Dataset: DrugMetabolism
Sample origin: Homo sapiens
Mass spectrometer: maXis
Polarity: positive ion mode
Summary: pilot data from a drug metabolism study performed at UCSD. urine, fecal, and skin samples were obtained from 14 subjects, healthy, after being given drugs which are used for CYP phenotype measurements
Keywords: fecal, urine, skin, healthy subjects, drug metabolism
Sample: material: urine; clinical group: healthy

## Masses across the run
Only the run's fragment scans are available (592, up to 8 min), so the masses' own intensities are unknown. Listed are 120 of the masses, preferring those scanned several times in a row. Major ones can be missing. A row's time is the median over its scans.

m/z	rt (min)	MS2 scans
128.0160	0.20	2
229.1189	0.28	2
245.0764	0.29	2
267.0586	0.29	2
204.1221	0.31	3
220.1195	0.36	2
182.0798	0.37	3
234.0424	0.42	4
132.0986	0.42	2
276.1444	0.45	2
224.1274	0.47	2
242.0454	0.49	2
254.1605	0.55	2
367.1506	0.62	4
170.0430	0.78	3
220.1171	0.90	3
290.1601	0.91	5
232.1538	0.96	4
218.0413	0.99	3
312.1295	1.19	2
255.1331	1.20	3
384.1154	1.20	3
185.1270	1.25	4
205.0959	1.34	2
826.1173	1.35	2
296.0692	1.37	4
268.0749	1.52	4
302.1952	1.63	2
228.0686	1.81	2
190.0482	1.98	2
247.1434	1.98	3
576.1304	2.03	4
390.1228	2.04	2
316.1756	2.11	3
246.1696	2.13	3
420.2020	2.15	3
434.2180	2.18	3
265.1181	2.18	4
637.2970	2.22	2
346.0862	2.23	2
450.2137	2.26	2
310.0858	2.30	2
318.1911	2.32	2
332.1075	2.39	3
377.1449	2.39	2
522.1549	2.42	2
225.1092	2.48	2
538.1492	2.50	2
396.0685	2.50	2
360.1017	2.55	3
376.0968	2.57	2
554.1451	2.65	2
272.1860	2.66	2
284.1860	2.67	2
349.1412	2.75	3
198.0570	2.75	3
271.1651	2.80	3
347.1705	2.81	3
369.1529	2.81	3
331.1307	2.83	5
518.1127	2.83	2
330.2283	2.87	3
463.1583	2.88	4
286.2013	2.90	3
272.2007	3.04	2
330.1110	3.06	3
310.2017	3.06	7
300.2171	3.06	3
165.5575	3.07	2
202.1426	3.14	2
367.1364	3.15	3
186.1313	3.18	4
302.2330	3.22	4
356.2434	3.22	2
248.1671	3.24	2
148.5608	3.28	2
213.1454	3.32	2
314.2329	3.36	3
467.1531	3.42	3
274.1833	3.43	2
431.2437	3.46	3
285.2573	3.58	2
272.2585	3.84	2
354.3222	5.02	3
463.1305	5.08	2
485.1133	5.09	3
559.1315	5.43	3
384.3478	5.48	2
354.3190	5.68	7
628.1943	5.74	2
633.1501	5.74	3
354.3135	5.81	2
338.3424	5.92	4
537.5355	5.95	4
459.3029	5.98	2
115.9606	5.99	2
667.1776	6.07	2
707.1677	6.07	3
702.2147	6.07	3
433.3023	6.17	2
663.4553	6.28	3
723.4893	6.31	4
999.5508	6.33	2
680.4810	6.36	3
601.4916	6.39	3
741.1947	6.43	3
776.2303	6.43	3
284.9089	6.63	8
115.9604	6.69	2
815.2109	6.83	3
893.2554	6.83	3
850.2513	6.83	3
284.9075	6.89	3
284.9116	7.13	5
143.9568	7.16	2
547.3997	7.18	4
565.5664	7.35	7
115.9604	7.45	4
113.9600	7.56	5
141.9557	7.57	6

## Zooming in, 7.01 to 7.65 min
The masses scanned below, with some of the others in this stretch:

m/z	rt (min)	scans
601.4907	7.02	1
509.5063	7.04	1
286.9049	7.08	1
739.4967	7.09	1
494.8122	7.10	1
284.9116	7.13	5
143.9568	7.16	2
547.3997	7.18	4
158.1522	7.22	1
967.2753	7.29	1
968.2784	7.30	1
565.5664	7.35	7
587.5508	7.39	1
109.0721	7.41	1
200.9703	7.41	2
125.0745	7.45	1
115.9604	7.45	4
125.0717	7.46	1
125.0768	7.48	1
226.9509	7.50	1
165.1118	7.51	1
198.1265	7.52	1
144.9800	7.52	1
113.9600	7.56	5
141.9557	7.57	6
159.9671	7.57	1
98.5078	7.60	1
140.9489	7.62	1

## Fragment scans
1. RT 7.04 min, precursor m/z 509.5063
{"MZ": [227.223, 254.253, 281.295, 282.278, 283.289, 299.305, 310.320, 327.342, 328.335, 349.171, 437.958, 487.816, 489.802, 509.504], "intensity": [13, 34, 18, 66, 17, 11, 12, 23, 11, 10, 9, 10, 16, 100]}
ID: Best ion formula, uncertain: C32H65N2O2+. This scan alone may not settle the call.

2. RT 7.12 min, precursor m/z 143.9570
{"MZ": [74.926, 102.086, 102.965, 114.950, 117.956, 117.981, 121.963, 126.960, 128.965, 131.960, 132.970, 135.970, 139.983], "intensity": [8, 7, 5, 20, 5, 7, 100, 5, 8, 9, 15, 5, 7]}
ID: Reads as inorganic or metal-containing ion. This scan alone may not settle the call. Estimated probability 0.76.

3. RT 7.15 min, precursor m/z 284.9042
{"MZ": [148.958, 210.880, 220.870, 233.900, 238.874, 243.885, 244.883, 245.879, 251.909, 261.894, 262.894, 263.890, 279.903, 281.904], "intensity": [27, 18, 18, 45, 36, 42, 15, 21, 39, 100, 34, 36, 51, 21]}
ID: Reads as inorganic or metal-containing ion. Estimated probability 0.80.

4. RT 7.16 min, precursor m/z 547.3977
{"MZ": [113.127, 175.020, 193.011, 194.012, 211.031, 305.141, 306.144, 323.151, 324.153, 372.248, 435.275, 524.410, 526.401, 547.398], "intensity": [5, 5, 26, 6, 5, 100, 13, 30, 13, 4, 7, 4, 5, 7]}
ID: Ion C33H55O6+, likely [M+H]+ of C33H54O6; structure open.

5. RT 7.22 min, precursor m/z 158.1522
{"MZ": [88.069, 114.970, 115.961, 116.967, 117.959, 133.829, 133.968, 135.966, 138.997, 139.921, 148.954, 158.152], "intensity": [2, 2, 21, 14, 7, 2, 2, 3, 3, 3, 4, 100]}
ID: Best ion formula, uncertain: C9H20NO+. This scan alone may not settle the call.

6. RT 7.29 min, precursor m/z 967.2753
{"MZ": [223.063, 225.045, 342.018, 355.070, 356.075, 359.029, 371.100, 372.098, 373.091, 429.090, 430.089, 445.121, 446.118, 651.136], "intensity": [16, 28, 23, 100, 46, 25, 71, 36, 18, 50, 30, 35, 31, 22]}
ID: Reads as siloxane background ion. This scan alone may not settle the call. Estimated probability 0.93.

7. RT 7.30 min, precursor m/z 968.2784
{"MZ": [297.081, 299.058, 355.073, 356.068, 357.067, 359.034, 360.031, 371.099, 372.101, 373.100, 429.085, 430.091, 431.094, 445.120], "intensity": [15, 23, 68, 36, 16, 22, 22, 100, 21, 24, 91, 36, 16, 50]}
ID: Reads as siloxane background ion. Estimated probability 0.95.

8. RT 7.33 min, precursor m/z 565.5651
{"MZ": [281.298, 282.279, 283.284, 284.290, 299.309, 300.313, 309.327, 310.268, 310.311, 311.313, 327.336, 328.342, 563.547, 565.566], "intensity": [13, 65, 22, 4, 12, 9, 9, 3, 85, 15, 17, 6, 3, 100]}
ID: Likely N-[2-(hexadecanoylamino)ethyl]octadecanamide, CCCCCCCCCCCCCCCCCC(=O)NCCNC(=O)CCCCCCCCCCCCCCC or a close isomer (C36H72N2O2, [M+H]+). Estimated probability 0.71.
Annotated peaks: 282.279 C18H36NO+ | 309.327 C20H41N2+ | 310.311 C20H40NO+ | 327.336 C20H43N2O+ | 565.566 precursor

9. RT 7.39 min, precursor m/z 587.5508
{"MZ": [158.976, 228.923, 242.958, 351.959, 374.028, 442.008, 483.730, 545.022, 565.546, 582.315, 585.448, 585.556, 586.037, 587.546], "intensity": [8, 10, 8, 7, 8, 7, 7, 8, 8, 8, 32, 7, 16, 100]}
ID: Appears at about the same time as scan 8, and the two masses fit one molecule, C36H72N2O2, as [M+H]+ there and [M+Na]+ here. The ion is then C36H72N2NaO2+.

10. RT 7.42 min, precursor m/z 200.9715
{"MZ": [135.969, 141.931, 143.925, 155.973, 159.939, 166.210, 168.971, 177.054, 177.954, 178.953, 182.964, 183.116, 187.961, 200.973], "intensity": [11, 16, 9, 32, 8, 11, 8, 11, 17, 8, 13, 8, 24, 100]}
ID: Reads as inorganic or metal-containing ion. This scan alone may not settle the call. Estimated probability 0.78.

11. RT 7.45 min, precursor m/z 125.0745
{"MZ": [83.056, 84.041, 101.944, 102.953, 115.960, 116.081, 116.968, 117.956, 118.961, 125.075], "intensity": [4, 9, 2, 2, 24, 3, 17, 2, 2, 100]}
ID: Reads as inorganic or metal-containing ion. Estimated probability 0.80.

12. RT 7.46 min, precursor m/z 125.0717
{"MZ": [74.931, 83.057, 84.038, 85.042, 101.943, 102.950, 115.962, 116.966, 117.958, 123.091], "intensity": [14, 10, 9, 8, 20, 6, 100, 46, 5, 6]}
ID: Reads as inorganic or metal-containing ion. Estimated probability 0.80.

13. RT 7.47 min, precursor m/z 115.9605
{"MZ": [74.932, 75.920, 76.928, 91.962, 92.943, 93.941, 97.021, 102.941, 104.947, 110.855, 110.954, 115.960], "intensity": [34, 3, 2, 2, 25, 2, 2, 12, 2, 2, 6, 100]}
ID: Reads as inorganic or metal-containing ion. Estimated probability 0.80.

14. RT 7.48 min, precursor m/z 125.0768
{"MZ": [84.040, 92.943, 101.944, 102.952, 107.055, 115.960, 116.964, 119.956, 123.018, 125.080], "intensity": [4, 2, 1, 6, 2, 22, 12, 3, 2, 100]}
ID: Reads as inorganic or metal-containing ion. Estimated probability 0.80.

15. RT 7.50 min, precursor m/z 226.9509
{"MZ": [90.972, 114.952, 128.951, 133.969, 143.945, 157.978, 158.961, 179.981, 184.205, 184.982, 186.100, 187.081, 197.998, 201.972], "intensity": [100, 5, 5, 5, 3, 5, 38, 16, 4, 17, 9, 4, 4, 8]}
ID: Reads as salt cluster ion. Estimated probability 0.80.

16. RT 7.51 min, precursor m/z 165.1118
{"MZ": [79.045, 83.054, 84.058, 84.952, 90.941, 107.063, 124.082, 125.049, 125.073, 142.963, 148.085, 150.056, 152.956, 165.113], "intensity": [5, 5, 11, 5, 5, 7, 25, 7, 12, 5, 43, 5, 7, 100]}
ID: The ion is C8H13N4+. This scan alone may not settle the call.

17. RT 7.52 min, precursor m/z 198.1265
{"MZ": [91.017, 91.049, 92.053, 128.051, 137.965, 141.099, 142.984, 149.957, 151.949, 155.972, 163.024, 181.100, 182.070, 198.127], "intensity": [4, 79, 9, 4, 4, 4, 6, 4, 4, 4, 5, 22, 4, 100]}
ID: Best ion formula, uncertain: C14H16N+.

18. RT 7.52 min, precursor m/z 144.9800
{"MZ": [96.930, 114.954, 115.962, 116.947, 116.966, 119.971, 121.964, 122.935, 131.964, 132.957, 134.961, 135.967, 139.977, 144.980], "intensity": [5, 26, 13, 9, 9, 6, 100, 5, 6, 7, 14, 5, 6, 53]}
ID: Reads as inorganic or metal-containing ion. Estimated probability 0.80.

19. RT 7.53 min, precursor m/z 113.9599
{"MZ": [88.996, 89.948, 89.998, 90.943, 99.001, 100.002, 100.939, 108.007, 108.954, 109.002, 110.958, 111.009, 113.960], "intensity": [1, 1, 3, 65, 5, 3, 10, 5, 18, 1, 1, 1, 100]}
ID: Reads as inorganic or metal-containing ion. This scan alone may not settle the call. Estimated probability 0.77.

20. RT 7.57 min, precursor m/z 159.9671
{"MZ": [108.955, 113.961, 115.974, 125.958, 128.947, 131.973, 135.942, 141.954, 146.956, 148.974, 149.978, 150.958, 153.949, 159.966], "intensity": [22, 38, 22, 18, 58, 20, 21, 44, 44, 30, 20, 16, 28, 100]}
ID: Reads as inorganic or metal-containing ion. This scan alone may not settle the call. Estimated probability 0.72.

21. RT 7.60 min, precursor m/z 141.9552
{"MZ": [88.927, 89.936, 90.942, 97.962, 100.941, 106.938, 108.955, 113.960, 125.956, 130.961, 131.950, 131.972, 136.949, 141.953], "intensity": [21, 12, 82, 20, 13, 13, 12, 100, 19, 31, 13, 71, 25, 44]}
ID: Reads as inorganic or metal-containing ion. Estimated probability 0.80.

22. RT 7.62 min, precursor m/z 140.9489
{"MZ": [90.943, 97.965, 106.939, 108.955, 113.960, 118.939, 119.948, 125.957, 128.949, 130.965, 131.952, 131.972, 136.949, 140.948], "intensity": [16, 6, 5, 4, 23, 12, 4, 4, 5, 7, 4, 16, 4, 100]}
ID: Reads as inorganic or metal-containing ion. Estimated probability 0.80.

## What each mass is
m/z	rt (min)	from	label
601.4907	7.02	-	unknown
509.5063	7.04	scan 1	tentatively C32H65N2O2+
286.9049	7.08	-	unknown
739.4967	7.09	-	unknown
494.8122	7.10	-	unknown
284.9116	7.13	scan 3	probably an inorganic or metal-containing ion
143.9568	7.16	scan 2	probably an inorganic or metal-containing ion
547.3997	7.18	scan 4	probably C33H54O6 [M+H]+
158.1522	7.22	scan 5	tentatively C9H20NO+
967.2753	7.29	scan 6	probably a siloxane background ion
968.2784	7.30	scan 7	probably a siloxane background ion
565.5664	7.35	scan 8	likely N-[2-(hexadecanoylamino)ethyl]octadecanamide or an isomer, C36H72N2O2 [M+H]+, usually a lab contaminant
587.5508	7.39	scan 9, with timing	probably [M+Na]+ of the molecule that gives 565.5664 (likely N-[2-(hexadecanoylamino)ethyl]octadecanamide or an isomer), usually a lab contaminant
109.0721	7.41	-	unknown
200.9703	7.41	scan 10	probably an inorganic or metal-containing ion
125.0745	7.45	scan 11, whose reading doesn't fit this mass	unknown
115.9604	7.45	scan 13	probably an inorganic or metal-containing ion
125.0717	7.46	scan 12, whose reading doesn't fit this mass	unknown
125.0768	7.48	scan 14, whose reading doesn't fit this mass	unknown
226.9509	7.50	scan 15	probably a salt cluster ion
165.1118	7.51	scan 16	probably C8H13N4+
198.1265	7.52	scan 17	tentatively C14H16N+
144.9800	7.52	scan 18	probably an inorganic or metal-containing ion
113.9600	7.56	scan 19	probably an inorganic or metal-containing ion
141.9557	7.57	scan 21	probably an inorganic or metal-containing ion
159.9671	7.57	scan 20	probably an inorganic or metal-containing ion
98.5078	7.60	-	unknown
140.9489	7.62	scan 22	probably an inorganic or metal-containing ion

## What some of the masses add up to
- At 7.35 min, 2 masses probably come from one molecule, likely N-[2-(hexadecanoylamino)ethyl]octadecanamide or an isomer (C36H72N2O2), usually a lab contaminant: 565.5664 [M+H]+ and 587.5508 [M+Na]+.